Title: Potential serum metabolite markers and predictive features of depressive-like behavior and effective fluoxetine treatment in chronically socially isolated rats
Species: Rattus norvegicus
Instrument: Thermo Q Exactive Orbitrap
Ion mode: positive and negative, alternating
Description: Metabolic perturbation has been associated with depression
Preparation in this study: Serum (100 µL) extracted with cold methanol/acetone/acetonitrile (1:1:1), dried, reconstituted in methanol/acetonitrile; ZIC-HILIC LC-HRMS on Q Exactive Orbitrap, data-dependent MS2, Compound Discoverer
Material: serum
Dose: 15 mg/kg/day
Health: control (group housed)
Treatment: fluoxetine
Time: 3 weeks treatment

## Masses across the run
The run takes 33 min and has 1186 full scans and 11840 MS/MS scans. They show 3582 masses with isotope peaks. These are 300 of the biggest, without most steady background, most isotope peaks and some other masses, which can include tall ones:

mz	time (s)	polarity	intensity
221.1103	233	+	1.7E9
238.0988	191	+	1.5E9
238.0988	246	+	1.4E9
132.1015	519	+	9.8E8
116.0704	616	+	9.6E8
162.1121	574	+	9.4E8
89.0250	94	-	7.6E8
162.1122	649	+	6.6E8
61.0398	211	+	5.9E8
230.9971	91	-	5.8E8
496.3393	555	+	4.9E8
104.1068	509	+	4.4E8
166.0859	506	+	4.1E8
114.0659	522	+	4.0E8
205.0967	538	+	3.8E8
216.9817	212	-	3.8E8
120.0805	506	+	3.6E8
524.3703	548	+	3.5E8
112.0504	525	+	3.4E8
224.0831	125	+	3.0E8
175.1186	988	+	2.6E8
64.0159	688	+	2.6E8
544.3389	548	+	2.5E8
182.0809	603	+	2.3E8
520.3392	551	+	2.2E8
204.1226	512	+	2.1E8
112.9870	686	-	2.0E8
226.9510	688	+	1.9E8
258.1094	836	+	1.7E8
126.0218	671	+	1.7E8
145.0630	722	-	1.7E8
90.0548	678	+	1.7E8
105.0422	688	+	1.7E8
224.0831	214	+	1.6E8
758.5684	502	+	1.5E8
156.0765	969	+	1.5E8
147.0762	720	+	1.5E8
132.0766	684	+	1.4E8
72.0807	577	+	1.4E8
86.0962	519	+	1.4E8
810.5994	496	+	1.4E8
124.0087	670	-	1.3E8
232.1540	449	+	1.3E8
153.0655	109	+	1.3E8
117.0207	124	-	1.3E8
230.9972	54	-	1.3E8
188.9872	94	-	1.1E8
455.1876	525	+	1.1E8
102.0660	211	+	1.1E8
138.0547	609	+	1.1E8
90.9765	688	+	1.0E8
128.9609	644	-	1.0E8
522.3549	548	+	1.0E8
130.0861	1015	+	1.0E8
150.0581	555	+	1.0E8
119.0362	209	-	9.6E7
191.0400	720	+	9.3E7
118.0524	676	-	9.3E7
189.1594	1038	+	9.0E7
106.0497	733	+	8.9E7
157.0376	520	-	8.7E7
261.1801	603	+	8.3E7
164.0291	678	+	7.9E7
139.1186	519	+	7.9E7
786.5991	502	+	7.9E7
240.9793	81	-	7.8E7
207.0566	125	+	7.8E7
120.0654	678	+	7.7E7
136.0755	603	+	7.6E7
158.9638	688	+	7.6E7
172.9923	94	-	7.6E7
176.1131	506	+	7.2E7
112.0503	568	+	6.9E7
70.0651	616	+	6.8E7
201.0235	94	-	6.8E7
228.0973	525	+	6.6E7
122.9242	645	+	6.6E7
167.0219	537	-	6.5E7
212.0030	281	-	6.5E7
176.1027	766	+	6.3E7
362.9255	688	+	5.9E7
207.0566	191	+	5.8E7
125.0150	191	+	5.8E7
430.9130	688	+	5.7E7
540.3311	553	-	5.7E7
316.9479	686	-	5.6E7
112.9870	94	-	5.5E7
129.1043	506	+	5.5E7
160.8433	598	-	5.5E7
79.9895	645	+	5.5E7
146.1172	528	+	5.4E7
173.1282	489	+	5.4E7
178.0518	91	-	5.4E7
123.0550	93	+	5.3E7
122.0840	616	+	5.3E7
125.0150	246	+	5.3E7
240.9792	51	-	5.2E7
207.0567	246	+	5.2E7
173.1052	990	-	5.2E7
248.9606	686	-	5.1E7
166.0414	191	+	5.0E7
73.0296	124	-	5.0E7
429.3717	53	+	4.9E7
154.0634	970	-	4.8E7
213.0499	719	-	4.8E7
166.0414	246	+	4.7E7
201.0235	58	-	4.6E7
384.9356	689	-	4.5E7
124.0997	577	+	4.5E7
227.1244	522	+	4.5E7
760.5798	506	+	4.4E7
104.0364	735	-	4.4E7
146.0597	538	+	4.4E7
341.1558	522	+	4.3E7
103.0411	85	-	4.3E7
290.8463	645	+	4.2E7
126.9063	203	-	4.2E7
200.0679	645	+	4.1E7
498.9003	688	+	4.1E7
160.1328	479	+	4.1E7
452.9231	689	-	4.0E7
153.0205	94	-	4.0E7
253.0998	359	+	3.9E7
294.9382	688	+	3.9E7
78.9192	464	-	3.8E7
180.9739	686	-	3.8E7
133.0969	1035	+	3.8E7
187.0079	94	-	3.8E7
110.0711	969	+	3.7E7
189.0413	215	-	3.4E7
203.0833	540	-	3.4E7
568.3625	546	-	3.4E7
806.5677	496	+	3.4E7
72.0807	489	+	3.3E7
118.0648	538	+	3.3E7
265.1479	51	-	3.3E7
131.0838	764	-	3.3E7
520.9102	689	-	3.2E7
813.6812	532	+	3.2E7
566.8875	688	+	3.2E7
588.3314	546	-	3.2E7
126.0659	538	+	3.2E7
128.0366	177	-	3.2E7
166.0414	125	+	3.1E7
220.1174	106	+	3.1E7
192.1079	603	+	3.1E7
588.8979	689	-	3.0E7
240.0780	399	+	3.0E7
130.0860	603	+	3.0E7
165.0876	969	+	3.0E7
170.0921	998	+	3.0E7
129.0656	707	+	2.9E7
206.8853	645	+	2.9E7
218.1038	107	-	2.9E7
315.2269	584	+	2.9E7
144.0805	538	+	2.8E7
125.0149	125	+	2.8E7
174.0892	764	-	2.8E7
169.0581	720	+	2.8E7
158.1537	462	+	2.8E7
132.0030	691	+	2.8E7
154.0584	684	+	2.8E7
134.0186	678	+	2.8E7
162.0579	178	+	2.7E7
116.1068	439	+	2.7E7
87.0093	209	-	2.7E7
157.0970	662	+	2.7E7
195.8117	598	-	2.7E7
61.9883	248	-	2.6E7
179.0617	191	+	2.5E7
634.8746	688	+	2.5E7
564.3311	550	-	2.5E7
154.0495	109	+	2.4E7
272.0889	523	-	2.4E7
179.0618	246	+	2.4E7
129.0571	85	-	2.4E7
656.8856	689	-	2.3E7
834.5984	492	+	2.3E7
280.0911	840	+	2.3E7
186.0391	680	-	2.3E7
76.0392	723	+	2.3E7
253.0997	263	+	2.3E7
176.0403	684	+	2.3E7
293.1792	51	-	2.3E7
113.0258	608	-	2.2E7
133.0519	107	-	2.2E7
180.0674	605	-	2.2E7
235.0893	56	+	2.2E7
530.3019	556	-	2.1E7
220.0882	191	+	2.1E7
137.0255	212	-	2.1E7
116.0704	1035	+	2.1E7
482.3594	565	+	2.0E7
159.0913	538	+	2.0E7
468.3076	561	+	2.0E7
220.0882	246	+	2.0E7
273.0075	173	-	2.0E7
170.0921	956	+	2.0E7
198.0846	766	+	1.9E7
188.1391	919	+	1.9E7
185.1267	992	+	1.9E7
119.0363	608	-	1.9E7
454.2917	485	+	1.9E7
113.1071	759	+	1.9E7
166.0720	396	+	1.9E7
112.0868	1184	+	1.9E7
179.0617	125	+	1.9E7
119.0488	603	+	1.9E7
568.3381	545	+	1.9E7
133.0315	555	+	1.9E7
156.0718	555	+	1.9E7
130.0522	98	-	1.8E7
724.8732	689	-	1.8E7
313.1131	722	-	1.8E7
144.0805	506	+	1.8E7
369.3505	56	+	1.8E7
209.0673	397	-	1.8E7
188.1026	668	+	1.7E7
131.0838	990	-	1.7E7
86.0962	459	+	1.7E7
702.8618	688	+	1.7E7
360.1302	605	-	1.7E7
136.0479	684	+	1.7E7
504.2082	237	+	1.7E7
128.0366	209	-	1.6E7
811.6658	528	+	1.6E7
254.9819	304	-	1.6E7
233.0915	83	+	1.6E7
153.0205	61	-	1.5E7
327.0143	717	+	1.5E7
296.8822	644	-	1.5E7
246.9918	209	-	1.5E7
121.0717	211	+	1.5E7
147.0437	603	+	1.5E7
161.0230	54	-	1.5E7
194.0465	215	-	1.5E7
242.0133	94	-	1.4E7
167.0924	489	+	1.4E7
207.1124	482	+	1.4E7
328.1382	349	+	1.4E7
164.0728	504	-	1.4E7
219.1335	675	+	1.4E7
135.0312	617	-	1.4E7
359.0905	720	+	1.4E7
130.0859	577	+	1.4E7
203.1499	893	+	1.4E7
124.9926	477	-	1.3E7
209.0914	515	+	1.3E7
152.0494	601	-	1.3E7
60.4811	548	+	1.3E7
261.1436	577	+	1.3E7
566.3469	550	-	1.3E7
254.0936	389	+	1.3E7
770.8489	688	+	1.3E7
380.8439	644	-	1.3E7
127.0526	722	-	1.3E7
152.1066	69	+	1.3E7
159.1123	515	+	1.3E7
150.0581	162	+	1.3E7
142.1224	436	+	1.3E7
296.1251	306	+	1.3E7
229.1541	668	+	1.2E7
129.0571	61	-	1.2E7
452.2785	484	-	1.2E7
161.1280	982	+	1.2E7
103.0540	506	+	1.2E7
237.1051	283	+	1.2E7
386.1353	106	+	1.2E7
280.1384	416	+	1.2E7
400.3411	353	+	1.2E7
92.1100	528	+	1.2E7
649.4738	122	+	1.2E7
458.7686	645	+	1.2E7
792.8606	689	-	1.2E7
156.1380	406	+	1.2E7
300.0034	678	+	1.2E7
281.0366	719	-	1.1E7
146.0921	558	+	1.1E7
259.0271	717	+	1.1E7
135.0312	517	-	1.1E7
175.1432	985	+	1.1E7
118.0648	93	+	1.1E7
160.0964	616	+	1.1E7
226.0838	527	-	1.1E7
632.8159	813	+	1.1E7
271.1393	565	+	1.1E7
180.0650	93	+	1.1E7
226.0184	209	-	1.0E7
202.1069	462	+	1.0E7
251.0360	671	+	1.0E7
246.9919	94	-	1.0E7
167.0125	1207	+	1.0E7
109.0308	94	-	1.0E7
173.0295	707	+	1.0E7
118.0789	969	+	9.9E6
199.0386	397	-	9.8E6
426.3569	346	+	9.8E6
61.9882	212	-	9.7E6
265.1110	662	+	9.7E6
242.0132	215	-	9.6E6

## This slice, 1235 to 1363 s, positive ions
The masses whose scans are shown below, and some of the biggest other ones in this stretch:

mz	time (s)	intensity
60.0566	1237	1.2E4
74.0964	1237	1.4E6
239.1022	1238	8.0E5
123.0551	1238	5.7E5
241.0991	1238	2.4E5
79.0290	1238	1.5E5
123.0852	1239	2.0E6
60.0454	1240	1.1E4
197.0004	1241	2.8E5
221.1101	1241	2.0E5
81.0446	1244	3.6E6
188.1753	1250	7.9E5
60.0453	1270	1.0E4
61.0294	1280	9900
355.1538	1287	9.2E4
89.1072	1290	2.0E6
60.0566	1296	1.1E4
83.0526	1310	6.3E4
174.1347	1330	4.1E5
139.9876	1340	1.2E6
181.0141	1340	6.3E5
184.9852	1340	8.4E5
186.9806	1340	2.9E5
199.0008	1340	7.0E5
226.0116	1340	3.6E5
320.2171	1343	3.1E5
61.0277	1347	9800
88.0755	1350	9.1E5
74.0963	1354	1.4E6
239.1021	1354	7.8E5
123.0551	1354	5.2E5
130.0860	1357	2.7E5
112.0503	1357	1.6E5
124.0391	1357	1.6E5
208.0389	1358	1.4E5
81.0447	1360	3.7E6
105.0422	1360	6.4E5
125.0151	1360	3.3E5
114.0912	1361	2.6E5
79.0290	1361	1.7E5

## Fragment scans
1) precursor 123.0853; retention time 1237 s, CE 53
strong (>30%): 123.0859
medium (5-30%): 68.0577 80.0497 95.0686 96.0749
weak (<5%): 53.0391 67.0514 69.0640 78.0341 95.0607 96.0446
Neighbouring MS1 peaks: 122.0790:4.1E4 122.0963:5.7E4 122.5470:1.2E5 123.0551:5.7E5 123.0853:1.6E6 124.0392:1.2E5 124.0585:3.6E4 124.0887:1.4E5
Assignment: Losses from the precursor: HCN to 96.0749.

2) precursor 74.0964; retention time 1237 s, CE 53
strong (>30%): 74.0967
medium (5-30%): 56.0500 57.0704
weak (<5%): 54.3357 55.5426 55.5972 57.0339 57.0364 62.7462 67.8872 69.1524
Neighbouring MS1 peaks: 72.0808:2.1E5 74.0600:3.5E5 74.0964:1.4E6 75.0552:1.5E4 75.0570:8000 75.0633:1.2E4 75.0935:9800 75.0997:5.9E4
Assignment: Composition C4H12N+; not identified further.

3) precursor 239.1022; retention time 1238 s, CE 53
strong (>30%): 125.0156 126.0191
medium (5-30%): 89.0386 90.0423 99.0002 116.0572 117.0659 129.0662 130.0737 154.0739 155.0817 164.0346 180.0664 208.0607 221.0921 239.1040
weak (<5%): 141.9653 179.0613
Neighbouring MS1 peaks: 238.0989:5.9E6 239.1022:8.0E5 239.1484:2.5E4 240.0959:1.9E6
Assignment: Composition C13H17ClNO+; not identified further. The selected precursor is its M+1 isotope peak.

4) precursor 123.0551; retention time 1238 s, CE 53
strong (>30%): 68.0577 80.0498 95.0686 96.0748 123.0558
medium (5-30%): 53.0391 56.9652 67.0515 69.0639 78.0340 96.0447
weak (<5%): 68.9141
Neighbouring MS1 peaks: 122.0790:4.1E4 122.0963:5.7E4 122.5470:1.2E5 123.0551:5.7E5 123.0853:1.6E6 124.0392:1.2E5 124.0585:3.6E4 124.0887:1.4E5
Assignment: Fragments: 96.0447 C5H6NO+, 80.0498 C5H6N+, 78.0340 C5H4N+, 53.0391 C4H5+. Composition C6H7N2O+; not identified further. The spectrum may be mixed.

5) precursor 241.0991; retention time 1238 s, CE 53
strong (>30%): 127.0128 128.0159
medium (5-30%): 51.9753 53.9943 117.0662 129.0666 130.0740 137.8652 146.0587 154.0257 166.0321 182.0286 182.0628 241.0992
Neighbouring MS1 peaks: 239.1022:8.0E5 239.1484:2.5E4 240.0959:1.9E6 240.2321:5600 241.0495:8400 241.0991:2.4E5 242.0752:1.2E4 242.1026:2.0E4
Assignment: No confident match or formula.

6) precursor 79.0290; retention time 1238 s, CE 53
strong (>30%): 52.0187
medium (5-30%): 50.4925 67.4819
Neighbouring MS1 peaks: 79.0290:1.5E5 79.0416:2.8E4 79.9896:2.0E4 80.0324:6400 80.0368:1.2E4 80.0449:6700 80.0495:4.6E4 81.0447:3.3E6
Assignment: Tentative composition C4H3N2+. This scan alone may not settle the call. (p = 0.88).
Chance of each structure for C4H2N2 [M+H]+: fumaronitrile, N#CC=CC#N 0.10; other 0.90

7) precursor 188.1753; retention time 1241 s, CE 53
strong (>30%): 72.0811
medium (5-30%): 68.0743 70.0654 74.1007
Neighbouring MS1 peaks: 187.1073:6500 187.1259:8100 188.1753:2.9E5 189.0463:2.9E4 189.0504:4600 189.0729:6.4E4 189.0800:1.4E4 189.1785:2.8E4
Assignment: Peaks explained: 72.0811 C4H10N+, 70.0654 C4H8N+. Ion C9H22N3O+, likely [M+H]+ of C9H21N3O; structure open. (p = 0.77).
Chance of each structure for C9H21N3O [M+H]+: N1-Acetylspermidine, CC(=O)NCCCNCCCCN 0.27; N8-Acetylspermidine, CC(=O)NCCCCNCCCN 0.04; other 0.69

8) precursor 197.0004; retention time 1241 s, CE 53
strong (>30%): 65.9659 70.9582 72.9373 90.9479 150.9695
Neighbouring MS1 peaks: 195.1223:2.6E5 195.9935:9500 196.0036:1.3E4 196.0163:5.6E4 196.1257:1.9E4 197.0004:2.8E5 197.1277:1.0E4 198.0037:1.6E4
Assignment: Likely inorganic or metal-containing ion. (p = 0.80)

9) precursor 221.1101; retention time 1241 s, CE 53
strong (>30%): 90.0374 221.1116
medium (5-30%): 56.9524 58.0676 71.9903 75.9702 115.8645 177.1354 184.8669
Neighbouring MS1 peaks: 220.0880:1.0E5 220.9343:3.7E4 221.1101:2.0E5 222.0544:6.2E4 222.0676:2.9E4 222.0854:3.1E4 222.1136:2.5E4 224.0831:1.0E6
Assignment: [M+H]+ of C12H16N2S; best candidate, uncertain: Xylazine, Cc1cccc(C)c1NC1=NCCCS1.

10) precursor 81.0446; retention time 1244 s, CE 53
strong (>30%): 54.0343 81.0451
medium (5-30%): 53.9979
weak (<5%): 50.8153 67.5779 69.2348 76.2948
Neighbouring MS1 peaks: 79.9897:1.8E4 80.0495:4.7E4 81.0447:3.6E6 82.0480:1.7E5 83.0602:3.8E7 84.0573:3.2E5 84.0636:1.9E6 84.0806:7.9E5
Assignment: Ion C4H5N2+, likely [M+H]+ of C4H4N2; structure open. (p = 0.88).
Chance of each structure for C4H4N2 [M+H]+: Pyrimidine, c1cncnc1 0.29; Pyridazine, c1ccnnc1 0.07; Pyrazine, c1cnccn1 0.07; other 0.57

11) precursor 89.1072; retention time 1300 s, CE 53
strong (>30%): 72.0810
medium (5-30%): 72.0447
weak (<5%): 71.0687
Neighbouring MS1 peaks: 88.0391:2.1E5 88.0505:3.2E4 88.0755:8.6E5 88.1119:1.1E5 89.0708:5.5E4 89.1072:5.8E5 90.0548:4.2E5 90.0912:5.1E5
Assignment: C4H12N2, seen as [M+H]+; assigned to Putrescine, NCCCCN. (p = 0.91). Class: Organonitrogen compounds.
Chance of each structure for C4H12N2 [M+H]+: Putrescine, NCCCCN 0.91; other 0.09

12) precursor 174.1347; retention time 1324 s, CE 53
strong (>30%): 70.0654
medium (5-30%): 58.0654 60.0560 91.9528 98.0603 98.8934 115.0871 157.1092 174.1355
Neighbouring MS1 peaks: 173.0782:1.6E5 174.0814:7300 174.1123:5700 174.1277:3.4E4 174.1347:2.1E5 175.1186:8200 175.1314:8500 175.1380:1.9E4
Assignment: Peaks explained: 157.1092 C6H13N4O+, 115.0871 C5H11N2O+, 70.0654 C4H8N+. Ion C6H16N5O+, likely [M+H]+ of C6H15N5O; structure open. (p = 0.97).
Chance of each structure for C6H15N5O [M+H]+: 2-amino-5-carbamimidamidopentanimidic acid, N=C(N)NCCCC(N)C(N)=O 0.44; other 0.56

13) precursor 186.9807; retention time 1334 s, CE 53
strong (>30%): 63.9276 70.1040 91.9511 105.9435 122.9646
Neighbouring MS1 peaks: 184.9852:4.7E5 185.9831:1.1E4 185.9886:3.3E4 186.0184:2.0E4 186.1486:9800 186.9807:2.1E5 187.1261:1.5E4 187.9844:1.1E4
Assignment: Likely inorganic or metal-containing ion. (p = 0.65)

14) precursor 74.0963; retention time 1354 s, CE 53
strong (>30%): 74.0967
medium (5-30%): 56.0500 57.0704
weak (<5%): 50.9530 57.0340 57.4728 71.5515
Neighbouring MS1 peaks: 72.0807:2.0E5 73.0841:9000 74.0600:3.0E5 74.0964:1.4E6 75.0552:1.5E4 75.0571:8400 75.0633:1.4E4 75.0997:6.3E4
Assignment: Composition C4H12N+; not identified further.

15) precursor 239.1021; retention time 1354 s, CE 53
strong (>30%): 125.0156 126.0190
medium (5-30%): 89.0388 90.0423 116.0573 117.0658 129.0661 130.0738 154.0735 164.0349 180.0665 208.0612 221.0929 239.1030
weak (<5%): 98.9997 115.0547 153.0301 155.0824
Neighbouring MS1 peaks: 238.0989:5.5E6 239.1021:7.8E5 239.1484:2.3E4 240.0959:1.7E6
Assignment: Composition C13H17ClNO+; not identified further. The selected precursor is its M+1 isotope peak.

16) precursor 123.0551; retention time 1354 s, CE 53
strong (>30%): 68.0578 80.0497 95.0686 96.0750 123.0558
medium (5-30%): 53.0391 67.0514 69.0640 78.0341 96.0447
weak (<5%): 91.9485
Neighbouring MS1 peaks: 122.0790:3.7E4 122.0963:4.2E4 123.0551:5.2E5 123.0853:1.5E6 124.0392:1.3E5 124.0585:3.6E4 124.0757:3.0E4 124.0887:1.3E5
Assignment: Peaks explained: 96.0447 C5H6NO+, 80.0497 C5H6N+, 78.0341 C5H4N+, 53.0391 C4H5+. Composition C6H7N2O+; not identified further. The spectrum may be mixed.

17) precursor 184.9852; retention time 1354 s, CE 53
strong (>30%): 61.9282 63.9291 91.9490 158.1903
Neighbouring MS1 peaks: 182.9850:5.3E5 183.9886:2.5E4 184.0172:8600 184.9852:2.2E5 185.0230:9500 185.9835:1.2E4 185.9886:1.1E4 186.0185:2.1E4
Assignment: Likely inorganic or metal-containing ion. (p = 0.65)

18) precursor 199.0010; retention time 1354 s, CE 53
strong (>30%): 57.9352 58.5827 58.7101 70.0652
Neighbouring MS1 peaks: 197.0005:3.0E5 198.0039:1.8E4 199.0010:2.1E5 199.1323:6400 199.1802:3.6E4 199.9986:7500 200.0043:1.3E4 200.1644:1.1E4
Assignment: Likely inorganic or metal-containing ion. This scan alone may not settle the call. (p = 0.78)

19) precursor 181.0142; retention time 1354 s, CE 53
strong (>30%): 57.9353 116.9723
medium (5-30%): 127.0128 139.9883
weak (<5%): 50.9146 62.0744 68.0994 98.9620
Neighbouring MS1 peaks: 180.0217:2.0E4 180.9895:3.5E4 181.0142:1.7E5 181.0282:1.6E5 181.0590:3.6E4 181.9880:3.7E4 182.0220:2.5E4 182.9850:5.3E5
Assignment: Likely inorganic or metal-containing ion. (p = 0.80) The spectrum may be mixed.

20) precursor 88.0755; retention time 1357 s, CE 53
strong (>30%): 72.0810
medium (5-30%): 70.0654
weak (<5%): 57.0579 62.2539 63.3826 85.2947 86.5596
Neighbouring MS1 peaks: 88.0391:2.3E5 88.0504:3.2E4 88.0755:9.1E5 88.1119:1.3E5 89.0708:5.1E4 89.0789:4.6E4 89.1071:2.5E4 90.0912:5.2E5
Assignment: Ion C4H10NO+, likely [M+H]+ of C4H9NO; structure open.

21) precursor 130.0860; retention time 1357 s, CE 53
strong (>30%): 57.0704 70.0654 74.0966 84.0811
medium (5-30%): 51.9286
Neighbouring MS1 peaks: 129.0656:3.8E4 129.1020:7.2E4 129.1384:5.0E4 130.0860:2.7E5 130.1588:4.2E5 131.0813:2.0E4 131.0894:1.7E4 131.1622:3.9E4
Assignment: Fragment formulas: 84.0811 C5H10N+, 74.0966 C4H12N+, 70.0654 C4H8N+, 57.0704 C4H9+. Ion C6H12NO2+, likely [M+H]+ of C6H11NO2; structure open. (p = 0.71) The spectrum may be mixed.
Chance of each structure for C6H11NO2 [M+H]+: Pipecolic acid, O=C(O)C1CCCCN1 0.34; other 0.66

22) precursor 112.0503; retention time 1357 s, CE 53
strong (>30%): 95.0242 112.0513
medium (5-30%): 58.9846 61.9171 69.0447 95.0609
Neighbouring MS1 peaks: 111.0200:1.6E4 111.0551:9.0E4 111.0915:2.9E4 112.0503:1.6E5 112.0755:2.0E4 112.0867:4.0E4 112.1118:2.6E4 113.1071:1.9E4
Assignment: Fragment formulas: 95.0242 C4H3N2O+, 69.0447 C3H5N2+. Tentatively Cytosine, N=c1ccnc(O)[nH]1 or a related isomer (C4H5N3O, [M+H]+). (p = 0.52).
Chance of each structure for C4H5N3O [M+H]+: Cytosine, N=c1ccnc(O)[nH]1 0.48; Imexon, NC1=NC(=O)N2CC12 0.04; other 0.48

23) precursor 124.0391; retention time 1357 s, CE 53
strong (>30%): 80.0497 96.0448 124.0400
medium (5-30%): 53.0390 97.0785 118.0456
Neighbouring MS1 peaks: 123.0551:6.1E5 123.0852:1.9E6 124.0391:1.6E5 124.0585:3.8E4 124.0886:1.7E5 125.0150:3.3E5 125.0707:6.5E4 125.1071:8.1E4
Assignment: Fragments: 96.0448 C5H6NO+, 80.0497 C5H6N+, 53.0390 C4H5+. Tentatively nicotinic acid, O=C(O)c1cccnc1 or a related isomer (C6H5NO2, [M+H]+). (p = 0.52) The spectrum may be mixed.
Chance of each structure for C6H5NO2 [M+H]+: nicotinic acid, O=C(O)c1cccnc1 0.48; Isonicotinic acid, O=C(O)c1ccncc1 0.26; other 0.26

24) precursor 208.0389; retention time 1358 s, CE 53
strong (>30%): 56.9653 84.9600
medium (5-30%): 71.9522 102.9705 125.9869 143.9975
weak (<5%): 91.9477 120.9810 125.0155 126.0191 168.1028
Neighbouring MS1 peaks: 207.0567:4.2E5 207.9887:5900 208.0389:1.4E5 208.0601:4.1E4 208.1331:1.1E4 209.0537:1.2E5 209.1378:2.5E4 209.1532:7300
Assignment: Likely inorganic or metal-containing ion. (p = 0.80)

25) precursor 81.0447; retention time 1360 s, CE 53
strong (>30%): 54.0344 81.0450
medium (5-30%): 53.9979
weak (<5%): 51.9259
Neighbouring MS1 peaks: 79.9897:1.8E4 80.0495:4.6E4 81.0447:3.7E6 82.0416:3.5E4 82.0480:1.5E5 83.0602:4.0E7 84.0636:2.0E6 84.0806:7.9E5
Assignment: Ion C4H5N2+, likely [M+H]+ of C4H4N2; structure open. (p = 0.86).
Chance of each structure for C4H4N2 [M+H]+: Pyrimidine, c1cncnc1 0.37; Pyrazine, c1cnccn1 0.22; Pyridazine, c1ccnnc1 0.07; other 0.34

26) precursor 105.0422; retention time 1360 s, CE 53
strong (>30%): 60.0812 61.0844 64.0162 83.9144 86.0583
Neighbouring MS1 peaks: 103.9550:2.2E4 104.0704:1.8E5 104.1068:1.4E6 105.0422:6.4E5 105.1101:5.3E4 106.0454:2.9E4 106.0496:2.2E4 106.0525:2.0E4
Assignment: Tentative composition C4H6N2Na+.

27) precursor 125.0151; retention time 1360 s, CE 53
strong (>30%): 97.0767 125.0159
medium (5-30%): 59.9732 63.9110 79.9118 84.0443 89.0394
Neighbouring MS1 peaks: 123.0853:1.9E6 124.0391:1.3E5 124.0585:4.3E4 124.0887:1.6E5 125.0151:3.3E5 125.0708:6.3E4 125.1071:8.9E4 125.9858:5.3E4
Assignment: Composition C7H6Cl+; not identified further. This scan alone may not settle the call.

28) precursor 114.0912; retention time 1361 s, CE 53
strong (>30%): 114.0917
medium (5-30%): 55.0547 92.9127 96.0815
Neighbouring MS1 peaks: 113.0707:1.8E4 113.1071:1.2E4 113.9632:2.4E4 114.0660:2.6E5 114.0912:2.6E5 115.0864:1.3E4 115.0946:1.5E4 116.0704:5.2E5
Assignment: Assigned ions: 96.0815 C6H10N+, 55.0547 C4H7+. Ion C6H12NO+, likely [M+H]+ of C6H11NO; structure open. (p = 0.77) The spectrum may be mixed.
Chance of each structure for C6H11NO [M+H]+: Cyclohexanone oxime, ON=C1CCCCC1 0.36; 1-pyrrolidin-1-ylethenol, C=C(O)N1CCCC1 0.04; other 0.60

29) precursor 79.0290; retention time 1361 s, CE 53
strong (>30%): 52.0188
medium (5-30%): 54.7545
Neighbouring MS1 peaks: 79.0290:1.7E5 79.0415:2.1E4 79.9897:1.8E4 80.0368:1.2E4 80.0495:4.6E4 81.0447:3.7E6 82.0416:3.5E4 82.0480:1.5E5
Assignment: Ion C4H3N2+, likely [M+H]+ of C4H2N2; structure open. This scan alone may not settle the call. (p = 0.76)

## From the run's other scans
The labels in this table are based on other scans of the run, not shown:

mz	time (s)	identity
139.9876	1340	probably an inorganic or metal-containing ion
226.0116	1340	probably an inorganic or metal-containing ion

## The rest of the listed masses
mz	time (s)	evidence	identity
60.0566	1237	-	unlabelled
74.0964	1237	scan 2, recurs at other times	probably C4H12N+ (perhaps background, or a peak's tail)
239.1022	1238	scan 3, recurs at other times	perhaps an isotope peak of C13H17ClNO+ (perhaps background, or a peak's tail)
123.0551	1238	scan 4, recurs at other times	probably C6H7N2O+ (the spectrum may be mixed) (perhaps background, or a peak's tail)
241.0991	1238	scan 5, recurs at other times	unlabelled (perhaps background, or a peak's tail)
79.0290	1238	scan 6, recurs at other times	tentatively C4H3N2+ (perhaps background, or a peak's tail)
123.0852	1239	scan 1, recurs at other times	unlabelled (perhaps background, or a peak's tail)
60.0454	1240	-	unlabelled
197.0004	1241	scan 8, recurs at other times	probably an inorganic or metal-containing ion (perhaps background, or a peak's tail)
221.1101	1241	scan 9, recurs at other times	tentatively Xylazine, C12H16N2S [M+H]+ (perhaps background, or a peak's tail)
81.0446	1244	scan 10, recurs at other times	probably C4H4N2 [M+H]+ (perhaps background, or a peak's tail)
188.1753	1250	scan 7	probably C9H21N3O [M+H]+
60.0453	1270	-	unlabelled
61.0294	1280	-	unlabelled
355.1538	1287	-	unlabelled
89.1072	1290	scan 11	Putrescine, C4H12N2 [M+H]+
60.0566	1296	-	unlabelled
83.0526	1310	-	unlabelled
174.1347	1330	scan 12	probably C6H15N5O [M+H]+
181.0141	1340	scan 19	probably an inorganic or metal-containing ion
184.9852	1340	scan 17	probably an inorganic or metal-containing ion
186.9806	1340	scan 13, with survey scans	probably an isotope peak of 184.9852
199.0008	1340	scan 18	probably an inorganic or metal-containing ion
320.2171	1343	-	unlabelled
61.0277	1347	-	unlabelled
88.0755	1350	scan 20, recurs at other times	probably C4H9NO [M+H]+ (perhaps background, or a peak's tail)
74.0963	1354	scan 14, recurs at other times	probably C4H12N+ (perhaps background, or a peak's tail)
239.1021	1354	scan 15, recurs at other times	perhaps an isotope peak of C13H17ClNO+ (perhaps background, or a peak's tail)
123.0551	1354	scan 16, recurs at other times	probably C6H7N2O+ (the spectrum may be mixed) (perhaps background, or a peak's tail)
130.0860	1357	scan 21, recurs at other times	probably C6H11NO2 [M+H]+ (the spectrum may be mixed) (perhaps background, or a peak's tail)
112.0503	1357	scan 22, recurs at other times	tentatively Cytosine or an isomer, C4H5N3O [M+H]+ (perhaps background, or a peak's tail)
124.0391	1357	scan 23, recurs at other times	tentatively nicotinic acid or an isomer, C6H5NO2 [M+H]+ (the spectrum may be mixed) (perhaps background, or a peak's tail)
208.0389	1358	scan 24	probably an inorganic or metal-containing ion
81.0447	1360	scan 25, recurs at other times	probably C4H4N2 [M+H]+ (perhaps background, or a peak's tail)
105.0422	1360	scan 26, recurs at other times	tentatively C4H6N2Na+ (perhaps background, or a peak's tail)
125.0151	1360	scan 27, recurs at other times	probably C7H6Cl+ (perhaps background, or a peak's tail)
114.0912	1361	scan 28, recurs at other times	probably C6H11NO [M+H]+ (the spectrum may be mixed) (perhaps background, or a peak's tail)
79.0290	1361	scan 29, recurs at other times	probably C4H2N2 [M+H]+ (perhaps background, or a peak's tail)